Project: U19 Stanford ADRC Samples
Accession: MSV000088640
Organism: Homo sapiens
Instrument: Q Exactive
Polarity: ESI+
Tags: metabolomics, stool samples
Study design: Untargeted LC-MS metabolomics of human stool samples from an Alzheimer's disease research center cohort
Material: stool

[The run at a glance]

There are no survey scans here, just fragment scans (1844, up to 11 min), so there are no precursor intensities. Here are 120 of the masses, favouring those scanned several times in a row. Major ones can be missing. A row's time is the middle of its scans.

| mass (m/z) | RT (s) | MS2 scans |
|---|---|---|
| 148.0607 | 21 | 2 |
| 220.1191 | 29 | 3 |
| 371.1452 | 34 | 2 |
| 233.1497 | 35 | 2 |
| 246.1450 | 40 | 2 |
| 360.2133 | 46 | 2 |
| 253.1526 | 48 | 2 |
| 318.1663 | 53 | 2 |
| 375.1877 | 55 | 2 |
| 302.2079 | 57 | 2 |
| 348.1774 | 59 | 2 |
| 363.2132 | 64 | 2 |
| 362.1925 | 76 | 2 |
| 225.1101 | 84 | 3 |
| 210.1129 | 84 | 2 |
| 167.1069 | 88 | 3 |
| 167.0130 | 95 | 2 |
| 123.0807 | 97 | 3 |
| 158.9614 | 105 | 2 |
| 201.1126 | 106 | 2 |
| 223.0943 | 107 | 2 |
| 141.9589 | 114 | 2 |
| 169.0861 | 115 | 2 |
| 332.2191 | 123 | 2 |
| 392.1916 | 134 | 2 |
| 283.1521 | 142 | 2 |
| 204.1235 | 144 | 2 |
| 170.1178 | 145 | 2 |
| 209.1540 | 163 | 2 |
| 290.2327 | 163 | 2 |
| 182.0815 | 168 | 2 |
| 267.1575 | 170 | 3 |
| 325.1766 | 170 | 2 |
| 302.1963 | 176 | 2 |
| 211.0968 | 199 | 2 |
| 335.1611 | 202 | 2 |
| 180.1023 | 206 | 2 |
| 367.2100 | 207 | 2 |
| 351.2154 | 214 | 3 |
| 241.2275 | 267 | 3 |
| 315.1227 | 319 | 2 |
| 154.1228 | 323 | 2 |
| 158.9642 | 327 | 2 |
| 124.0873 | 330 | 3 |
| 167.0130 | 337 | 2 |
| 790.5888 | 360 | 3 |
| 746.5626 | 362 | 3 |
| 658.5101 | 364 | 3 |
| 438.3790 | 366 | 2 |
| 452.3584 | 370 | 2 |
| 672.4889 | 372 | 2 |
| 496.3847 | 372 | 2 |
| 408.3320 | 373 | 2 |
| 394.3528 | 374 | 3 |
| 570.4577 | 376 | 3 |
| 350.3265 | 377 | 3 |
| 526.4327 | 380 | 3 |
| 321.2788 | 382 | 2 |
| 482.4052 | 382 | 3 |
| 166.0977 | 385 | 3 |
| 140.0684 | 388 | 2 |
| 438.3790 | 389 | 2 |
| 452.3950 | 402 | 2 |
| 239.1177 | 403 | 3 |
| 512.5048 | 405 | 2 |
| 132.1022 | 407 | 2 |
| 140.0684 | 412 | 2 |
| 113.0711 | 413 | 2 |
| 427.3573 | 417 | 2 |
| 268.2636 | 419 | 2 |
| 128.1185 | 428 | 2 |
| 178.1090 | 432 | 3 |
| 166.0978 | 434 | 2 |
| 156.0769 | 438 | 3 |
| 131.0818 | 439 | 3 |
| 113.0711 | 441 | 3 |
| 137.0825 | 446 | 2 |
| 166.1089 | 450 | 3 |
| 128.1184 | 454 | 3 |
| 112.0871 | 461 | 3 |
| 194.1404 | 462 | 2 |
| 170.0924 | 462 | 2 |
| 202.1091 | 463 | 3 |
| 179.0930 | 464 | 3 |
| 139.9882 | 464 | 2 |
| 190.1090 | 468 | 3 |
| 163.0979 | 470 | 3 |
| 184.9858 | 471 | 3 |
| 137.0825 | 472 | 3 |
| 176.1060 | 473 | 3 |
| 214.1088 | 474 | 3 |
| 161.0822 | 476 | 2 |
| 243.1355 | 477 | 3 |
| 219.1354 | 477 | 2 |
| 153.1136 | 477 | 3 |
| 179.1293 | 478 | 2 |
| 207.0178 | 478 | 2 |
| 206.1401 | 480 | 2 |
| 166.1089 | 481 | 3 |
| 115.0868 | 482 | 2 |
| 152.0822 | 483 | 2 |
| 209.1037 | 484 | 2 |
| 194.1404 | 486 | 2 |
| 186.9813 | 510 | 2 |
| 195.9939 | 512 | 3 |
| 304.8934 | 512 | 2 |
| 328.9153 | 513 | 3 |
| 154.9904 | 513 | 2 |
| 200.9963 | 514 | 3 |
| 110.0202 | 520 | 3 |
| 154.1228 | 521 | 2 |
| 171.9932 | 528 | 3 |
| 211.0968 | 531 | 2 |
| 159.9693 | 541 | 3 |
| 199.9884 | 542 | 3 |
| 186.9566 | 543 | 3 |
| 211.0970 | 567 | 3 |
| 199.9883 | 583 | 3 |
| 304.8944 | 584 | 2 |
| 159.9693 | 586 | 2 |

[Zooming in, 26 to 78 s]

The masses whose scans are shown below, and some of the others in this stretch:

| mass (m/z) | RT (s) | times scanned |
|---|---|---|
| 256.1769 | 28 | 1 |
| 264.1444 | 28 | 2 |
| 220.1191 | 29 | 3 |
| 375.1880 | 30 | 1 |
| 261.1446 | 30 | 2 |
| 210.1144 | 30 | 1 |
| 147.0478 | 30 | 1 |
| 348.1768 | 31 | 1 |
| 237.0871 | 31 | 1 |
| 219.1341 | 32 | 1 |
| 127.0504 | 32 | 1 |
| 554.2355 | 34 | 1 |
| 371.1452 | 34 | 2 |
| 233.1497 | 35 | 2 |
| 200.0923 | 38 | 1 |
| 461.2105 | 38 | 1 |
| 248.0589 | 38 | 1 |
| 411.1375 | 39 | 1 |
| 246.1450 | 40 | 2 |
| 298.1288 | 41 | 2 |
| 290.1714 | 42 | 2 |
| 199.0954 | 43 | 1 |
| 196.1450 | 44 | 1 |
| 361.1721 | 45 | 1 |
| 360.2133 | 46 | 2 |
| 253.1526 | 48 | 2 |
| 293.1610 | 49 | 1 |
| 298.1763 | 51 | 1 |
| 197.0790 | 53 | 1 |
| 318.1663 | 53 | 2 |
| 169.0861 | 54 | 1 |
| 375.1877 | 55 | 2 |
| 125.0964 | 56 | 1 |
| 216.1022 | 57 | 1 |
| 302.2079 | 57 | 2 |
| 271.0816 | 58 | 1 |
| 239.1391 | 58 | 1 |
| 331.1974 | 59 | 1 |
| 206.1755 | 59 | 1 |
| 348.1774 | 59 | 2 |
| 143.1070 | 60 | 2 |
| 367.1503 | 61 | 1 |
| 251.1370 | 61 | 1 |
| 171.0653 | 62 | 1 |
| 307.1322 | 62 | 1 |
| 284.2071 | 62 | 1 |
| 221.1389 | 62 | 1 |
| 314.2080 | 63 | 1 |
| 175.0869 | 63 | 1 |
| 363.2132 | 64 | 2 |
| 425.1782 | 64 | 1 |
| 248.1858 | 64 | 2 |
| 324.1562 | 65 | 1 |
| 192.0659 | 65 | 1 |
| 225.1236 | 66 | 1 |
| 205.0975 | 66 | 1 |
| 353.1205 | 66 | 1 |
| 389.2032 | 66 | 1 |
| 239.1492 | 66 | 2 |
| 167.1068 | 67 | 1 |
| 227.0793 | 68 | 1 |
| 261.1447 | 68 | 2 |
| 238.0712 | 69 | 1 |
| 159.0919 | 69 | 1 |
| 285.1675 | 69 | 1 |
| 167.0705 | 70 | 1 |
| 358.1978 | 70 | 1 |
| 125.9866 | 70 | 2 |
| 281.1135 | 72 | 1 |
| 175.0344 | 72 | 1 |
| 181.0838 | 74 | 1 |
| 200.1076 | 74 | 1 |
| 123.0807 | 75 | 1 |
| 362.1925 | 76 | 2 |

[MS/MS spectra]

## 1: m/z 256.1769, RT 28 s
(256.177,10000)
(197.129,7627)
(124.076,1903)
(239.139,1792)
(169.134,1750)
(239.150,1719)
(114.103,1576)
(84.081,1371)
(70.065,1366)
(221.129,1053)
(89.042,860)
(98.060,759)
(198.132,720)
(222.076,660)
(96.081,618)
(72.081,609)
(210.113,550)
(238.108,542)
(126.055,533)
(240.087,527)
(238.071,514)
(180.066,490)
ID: Tentative composition C11H22N5O2+. A better scan would help confirm this.
Ranked candidates for C11H21N5O2 [M+H]+:
  8% CC(C)C1NC(=O)C(CCCNC(=N)N)NC1=O (in silico)
  5% NC(N)=NCCCCNC(=O)C1CCCN1C=O
  87% none of these

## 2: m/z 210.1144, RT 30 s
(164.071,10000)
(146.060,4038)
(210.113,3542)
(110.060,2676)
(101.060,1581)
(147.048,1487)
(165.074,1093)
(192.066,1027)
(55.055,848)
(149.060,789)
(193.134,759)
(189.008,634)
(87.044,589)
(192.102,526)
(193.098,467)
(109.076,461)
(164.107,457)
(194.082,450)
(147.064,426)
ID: By mass alone: 110.060 C6H8NO+, 101.060 C5H9O2+, 87.044 C4H7O2+, 55.055 C4H7+.

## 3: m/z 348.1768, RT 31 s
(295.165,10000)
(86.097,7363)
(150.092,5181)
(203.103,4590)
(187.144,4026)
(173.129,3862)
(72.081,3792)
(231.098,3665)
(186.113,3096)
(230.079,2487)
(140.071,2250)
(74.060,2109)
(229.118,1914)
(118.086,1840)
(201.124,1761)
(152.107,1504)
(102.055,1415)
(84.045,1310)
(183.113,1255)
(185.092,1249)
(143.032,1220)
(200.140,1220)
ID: Ion C14H26N3O7+, likely [M+H]+ of C14H25N3O7; structure open. Class: Polypeptides.

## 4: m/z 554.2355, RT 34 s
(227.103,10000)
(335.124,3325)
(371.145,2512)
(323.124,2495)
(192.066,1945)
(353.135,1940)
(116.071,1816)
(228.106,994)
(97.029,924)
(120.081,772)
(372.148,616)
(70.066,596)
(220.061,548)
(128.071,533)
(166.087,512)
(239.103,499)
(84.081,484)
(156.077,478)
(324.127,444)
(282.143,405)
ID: Tentative composition C25H36N3O11+.

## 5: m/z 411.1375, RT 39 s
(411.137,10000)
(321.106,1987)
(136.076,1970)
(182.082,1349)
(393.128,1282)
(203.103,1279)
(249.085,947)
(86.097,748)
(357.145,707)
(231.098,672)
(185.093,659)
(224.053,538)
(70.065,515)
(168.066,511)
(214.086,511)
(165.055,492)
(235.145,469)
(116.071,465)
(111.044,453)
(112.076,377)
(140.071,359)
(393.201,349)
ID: Ranked ion formulas (unconfirmed): C16H24N2NaO9+ 0.14. Mass differences fit H2O to 393.128, C6H10O5 to 249.085. By mass alone: 168.066 C8H10NO3+, 136.076 C8H10NO+, 116.071 C5H10NO2+, 86.097 C5H12N+, 70.065 C4H8N+. Often a marker: 136.076 (tyrosine immonium), 86.097 (leucine or isoleucine immonium), 70.065 (proline immonium); isomers are possible.

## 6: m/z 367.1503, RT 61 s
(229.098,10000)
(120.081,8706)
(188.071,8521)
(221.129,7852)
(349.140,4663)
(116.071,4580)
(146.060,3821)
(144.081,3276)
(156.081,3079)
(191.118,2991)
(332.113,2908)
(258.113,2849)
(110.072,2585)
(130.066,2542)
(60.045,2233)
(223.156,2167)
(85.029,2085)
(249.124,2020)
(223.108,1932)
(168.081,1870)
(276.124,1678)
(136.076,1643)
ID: [M+H]+ of C17H22N2O7; probably 1-beta-D-Glucopyranosyl-L-tryptophan, NC(Cc1cn(C2OC(CO)C(O)C(O)C2O)c2ccccc12)C(=O)O or a near isomer. A better scan would help confirm this.

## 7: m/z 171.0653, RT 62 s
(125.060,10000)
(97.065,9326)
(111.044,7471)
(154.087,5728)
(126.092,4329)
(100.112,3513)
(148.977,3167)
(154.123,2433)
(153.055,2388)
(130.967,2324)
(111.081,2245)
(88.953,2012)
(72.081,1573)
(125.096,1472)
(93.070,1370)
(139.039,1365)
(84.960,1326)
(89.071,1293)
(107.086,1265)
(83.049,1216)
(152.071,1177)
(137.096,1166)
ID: Ion C8H11O4+, likely [M+H]+ of C8H10O4; structure open.

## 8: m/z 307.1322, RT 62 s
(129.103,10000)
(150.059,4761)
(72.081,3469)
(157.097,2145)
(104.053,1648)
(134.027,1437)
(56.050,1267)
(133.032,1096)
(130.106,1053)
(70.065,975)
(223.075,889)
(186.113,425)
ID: [M+H]+ of C12H22N2O5S; probably CCCCC(=O)NC(CCSCC(N)C(=O)O)C(=O)O or a near isomer. Class: Carboxylic acids and derivatives.
Ranked candidates for C12H22N2O5S [M+H]+:
  43% CCCCC(=O)NC(CCSCC(N)C(=O)O)C(=O)O
  57% none of these

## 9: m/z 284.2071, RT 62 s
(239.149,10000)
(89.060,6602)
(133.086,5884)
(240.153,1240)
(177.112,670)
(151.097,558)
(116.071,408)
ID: Tentatively 3,6,9,12,15-Pentaoxaheptadecan-1-ol, CCOCCOCCOCCOCCOCCO (C12H26O6, [M+NH4]+). Class: Organooxygen compounds.
Ranked candidates for C12H26O6 [M+NH4]+:
  55% 3,6,9,12,15-Pentaoxaheptadecan-1-ol, CCOCCOCCOCCOCCOCCO
  45% none of these

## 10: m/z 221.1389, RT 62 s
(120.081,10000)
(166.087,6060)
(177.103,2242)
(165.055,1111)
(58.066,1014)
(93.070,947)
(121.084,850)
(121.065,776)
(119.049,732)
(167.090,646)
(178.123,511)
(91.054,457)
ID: By mass alone: 120.081 C8H10N+, 58.066 C3H8N+. Often a marker: 120.081 (phenylalanine immonium); isomers are possible.

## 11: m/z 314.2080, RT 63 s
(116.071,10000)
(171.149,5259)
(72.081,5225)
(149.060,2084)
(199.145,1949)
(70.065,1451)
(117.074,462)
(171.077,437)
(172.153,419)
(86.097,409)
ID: Assigned product ions: 171.149 C9H19N2O+, 149.060 C9H9O2+, 116.071 C5H10NO2+, 72.081 C4H10N+. [M+H]+ of C15H27N3O4; a weak lead is Val-Val-Pro, CC(C)C(N)C(=O)NC(C(=O)N1CCCC1C(=O)O)C(C)C or something close to it. Class: Carboxylic acids and derivatives.

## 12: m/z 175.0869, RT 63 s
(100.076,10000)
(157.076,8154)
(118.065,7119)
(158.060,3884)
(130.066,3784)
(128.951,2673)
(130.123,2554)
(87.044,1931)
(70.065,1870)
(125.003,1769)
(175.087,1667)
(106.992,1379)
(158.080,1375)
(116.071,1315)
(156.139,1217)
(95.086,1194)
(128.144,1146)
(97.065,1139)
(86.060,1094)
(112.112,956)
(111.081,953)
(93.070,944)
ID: Ion C10H11N2O+, likely [M+H]+ of C10H10N2O; structure open.
Ranked candidates for C10H10N2O [M+H]+:
  33% 2-amino-1-(1H-indol-3-yl)ethanone, NCC(=O)c1c[nH]c2ccccc12
  67% none of these

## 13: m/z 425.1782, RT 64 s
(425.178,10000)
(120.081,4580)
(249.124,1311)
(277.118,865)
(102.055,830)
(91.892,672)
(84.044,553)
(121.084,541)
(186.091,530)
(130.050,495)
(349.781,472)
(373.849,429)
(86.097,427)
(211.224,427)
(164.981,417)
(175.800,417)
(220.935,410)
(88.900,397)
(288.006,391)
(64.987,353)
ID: By mass alone: 130.050 C5H8NO3+, 120.081 C8H10N+, 102.055 C4H8NO2+, 86.097 C5H12N+, 84.044 C4H6NO+. Often a marker: 120.081 (phenylalanine immonium); isomers are possible.

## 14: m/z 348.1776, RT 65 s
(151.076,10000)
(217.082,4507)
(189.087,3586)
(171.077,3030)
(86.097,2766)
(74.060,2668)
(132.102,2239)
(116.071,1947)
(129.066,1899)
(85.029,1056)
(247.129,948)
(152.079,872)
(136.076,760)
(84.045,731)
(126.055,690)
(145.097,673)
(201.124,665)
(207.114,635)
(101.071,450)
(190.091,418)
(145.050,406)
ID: Tentative composition C14H26N3O7+.

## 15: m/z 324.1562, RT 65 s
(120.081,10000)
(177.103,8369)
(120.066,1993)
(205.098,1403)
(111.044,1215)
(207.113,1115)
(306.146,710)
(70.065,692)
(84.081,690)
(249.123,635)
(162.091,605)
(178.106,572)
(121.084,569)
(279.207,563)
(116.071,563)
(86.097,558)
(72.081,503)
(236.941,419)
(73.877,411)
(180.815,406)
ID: Fragment formulas: 207.113 C11H15N2O2+, 205.098 C11H13N2O2+, 177.103 C10H13N2O+, 120.081 C8H10N+, 120.066 C4H10NO3+, 111.044 C6H7O2+. [M+H]+ of C15H21N3O5; a weak lead is Gly-Phe-Thr, CC(O)C(NC(=O)C(Cc1ccccc1)NC(=O)CN)C(=O)O or something close to it.

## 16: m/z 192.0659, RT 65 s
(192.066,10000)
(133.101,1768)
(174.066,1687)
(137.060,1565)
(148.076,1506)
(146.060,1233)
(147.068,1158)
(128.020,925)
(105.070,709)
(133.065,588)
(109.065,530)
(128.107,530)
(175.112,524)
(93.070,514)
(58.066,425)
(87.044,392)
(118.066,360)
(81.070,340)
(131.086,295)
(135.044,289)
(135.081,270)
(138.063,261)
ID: Tentative composition C10H10NO3+. May be an in-source fragment.

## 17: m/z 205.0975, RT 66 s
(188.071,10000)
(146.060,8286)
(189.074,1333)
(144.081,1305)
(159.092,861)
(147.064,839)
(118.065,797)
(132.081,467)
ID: C11H12N2O2, seen as [M+H]+. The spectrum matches Tryptophan, NC(Cc1c[nH]c2ccccc12)C(=O)O (MSI level 2). Ambiguous: O=C(O)CNCc1c[nH]c2ccccc12 fits too. (Organoheterocyclic compounds / Indoles and derivatives)

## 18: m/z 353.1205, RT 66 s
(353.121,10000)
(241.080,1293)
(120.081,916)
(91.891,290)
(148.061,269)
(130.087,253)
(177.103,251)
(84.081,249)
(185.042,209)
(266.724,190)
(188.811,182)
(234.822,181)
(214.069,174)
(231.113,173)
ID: Ranked ion formulas (unconfirmed): C13H25N2O5S2+ 0.10. By mass alone: 148.061 C5H10NO4+, 130.087 C6H12NO2+, 120.081 C8H10N+, 84.081 C5H10N+. Often a marker: 120.081 (phenylalanine immonium), 84.081 (lysine or pipecolate immonium); isomers are possible.

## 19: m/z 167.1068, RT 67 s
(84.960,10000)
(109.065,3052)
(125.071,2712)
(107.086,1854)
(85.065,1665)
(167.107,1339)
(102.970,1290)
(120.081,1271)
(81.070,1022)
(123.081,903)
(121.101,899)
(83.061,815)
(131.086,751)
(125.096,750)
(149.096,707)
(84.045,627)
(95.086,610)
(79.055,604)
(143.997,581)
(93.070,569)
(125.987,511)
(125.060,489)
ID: Mass differences fit C2H4O2 to 107.086. By mass alone: 125.071 C6H9N2O+, 120.081 C8H10N+, 109.065 C7H9O+, 107.086 C8H11+, 85.065 C5H9O+.

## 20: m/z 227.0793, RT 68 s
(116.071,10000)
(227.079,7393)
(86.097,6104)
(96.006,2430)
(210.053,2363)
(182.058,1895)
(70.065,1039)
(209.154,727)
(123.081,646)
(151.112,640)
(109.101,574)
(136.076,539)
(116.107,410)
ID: Elutes with scan 17, and the two masses fit one molecule, C11H12N2O2, as [M+H]+ there and [M+Na]+ here. Assigned product ions: 210.053 C11H9NNaO2+, 182.058 C10H9NNaO+, 116.071 C5H10NO2+, 96.006 C2H3NNaO2+. [M+Na]+ of C11H12N2O2; a weak lead is Tryptophan, NC(Cc1c[nH]c2ccccc12)C(=O)O or something close to it.
Ranked candidates for C11H12N2O2 [M+Na]+:
  49% Tryptophan, NC(Cc1c[nH]c2ccccc12)C(=O)O
  51% none of these

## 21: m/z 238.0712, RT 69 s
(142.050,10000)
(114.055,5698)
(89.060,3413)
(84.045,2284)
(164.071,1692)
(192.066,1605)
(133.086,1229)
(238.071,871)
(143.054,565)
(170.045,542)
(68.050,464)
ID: Assigned product ions: 142.050 C6H8NO3+, 114.055 C5H8NO2+. Tentatively O=C(CN1C(=O)CCC1C(=O)O)c1ccco1 (C11H11NO5, [M+H]+). Class: Carboxylic acids and derivatives.
Ranked candidates for C11H11NO5 [M+H]+:
  69% O=C(CN1C(=O)CCC1C(=O)O)c1ccco1
  31% none of these

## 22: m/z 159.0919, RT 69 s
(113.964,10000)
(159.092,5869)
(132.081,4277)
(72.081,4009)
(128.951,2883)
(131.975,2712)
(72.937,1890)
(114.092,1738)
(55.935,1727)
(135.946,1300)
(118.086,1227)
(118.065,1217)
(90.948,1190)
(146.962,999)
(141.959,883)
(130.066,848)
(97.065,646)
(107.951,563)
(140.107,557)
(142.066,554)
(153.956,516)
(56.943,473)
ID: Tentative composition C10H11N2+. Much of the strong signal is not assigned to this ion.

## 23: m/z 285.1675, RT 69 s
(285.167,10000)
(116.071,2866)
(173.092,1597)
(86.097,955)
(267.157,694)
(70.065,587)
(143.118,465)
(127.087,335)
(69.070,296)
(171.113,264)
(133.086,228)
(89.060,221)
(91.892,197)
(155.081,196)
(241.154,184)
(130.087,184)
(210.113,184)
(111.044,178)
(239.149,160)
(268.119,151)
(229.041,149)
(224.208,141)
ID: Ranked ion formulas (unconfirmed): C11H21N6O3+ 0.82. Top candidate: [M+H]+ of C11H20N6O3. Mass differences fit H2O to 267.157. By mass alone: 143.118 C7H15N2O+, 127.087 C6H11N2O+, 86.097 C5H12N+, 70.065 C4H8N+, 69.070 C5H9+. Often a marker: 86.097 (leucine or isoleucine immonium), 70.065 (proline immonium); isomers are possible.

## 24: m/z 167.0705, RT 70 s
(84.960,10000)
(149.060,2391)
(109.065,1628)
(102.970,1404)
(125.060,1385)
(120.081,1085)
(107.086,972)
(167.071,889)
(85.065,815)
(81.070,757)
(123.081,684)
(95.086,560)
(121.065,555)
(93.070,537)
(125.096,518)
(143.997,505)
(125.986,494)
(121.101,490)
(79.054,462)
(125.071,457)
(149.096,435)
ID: Mass differences fit H2O to 149.060, C2H2O to 125.060. By mass alone: 125.060 C7H9O2+, 109.065 C7H9O+, 107.086 C8H11+, 85.065 C5H9O+, 81.070 C6H9+.

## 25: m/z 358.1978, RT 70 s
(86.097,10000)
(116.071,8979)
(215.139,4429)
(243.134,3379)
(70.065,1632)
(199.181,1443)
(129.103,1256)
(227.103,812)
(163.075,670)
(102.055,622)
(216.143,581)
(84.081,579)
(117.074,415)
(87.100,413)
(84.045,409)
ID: [M+H]+ of C16H27N3O6; a weak lead is Ile-Glu-Pro, CCC(C)C(N)C(=O)NC(CCC(=O)O)C(=O)N1CCCC1C(=O)O or something close to it. Class: Carboxylic acids and derivatives.
Ranked candidates for C16H27N3O6 [M+H]+:
  26% Ile-Glu-Pro, CCC(C)C(N)C(=O)NC(CCC(=O)O)C(=O)N1CCCC1C(=O)O
  8% Leu-Glu-Pro, CC(C)CC(N)C(=O)NC(CCC(=O)O)C(=O)N1CCCC1C(=O)O
  66% none of these

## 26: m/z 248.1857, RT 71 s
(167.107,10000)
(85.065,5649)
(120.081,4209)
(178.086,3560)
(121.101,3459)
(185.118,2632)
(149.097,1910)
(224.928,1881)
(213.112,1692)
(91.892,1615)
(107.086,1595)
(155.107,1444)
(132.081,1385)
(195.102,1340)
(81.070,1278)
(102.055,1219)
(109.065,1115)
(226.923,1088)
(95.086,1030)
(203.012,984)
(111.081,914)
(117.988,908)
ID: Tentative composition C12H26NO4+.

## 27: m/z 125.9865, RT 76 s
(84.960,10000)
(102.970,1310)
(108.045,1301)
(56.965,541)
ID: Likely calcium adduct ion: CaC3H4NO2+.

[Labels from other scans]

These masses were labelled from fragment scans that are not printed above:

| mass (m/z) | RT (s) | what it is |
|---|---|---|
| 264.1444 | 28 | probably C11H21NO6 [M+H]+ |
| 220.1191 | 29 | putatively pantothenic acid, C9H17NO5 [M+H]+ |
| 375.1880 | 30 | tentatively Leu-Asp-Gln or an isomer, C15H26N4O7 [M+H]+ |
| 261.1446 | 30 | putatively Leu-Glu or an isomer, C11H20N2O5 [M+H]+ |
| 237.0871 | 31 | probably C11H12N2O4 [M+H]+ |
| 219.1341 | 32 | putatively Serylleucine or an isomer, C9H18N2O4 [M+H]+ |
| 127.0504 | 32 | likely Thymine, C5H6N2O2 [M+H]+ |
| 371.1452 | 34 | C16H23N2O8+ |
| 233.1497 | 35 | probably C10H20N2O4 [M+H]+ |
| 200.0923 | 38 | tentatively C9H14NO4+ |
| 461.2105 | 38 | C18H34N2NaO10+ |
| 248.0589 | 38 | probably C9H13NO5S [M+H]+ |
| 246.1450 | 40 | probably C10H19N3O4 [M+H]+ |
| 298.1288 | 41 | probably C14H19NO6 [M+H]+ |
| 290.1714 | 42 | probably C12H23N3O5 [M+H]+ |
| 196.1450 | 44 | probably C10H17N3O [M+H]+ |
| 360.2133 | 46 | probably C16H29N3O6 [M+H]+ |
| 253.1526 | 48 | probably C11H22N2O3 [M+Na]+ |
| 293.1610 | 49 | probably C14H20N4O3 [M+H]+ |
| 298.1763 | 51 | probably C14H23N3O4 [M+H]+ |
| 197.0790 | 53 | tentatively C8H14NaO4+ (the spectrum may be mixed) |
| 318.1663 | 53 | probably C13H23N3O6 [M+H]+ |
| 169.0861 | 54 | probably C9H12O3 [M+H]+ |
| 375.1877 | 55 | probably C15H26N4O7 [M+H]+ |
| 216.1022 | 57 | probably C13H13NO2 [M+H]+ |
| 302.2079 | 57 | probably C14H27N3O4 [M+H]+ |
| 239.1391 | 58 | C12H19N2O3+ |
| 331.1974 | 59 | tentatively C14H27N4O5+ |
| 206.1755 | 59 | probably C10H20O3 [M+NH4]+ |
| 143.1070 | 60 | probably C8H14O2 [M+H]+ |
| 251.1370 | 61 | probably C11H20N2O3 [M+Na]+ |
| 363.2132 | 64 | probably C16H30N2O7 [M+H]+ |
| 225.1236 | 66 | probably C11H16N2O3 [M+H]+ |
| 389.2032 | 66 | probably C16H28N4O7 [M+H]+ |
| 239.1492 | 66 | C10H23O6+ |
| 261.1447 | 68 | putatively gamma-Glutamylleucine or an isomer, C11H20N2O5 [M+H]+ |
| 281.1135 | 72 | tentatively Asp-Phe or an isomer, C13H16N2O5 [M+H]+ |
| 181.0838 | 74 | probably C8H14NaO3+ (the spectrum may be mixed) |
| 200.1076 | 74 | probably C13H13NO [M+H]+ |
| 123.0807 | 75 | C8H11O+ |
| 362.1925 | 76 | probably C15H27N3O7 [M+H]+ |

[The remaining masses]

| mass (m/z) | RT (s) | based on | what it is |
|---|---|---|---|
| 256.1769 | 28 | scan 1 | tentatively C11H22N5O2+ |
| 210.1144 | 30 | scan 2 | unassigned |
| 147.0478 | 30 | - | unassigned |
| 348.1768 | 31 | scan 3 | probably C14H25N3O7 [M+H]+ |
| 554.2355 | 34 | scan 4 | tentatively C25H36N3O11+ |
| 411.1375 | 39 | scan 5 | unassigned |
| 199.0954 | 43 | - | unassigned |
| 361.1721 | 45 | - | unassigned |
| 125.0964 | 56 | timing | probably [M+H-H2O]+ of the molecule that gives 143.1070 (C8H14O2) |
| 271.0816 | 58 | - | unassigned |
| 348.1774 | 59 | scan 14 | tentatively C14H26N3O7+ |
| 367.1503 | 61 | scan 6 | likely 1-beta-D-Glucopyranosyl-L-tryptophan or an isomer, C17H22N2O7 [M+H]+ |
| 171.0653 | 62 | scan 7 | probably C8H10O4 [M+H]+ |
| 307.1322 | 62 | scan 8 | likely CCCCC(=O)NC(CCSCC(N)C(=O)O)C(=O)O or an isomer, C12H22N2O5S [M+H]+ |
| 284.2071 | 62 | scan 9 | tentatively 3,6,9,12,15-Pentaoxaheptadecan-1-ol, C12H26O6 [M+NH4]+, usually a lab contaminant |
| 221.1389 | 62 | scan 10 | unassigned |
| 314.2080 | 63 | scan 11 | tentatively Val-Val-Pro or an isomer, C15H27N3O4 [M+H]+ |
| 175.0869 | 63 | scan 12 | probably C10H10N2O [M+H]+ |
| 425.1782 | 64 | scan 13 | unassigned |
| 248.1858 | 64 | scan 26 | tentatively C12H26NO4+ |
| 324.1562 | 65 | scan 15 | tentatively Gly-Phe-Thr or an isomer, C15H21N3O5 [M+H]+ |
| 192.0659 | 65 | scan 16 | tentatively C10H10NO3+ |
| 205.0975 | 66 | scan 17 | putatively Tryptophan or an isomer, C11H12N2O2 [M+H]+ |
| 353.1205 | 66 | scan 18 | unassigned |
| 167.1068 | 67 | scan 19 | unassigned |
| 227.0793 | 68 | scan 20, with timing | probably [M+Na]+ of the molecule that gives 205.0975 (putatively Tryptophan or an isomer) |
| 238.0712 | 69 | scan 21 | tentatively O=C(CN1C(=O)CCC1C(=O)O)c1ccco1, C11H11NO5 [M+H]+ |
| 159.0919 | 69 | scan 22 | tentatively C10H11N2+ (the spectrum may be mixed) |
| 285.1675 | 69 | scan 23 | unassigned |
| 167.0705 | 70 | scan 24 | unassigned |
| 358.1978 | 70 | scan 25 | tentatively Ile-Glu-Pro or an isomer, C16H27N3O6 [M+H]+ |
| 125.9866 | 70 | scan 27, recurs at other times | probably a calcium adduct ion (perhaps background, or a peak's tail) |
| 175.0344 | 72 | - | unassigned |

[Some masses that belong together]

- At 60 s, 2 masses probably come from one molecule, C8H14O2: 143.1070 [M+H]+ and 125.0964 [M+H-H2O]+.
- At 66 s, 2 masses probably come from one molecule, putatively Tryptophan or an isomer (C11H12N2O2): 205.0975 [M+H]+ and 227.0793 [M+Na]+.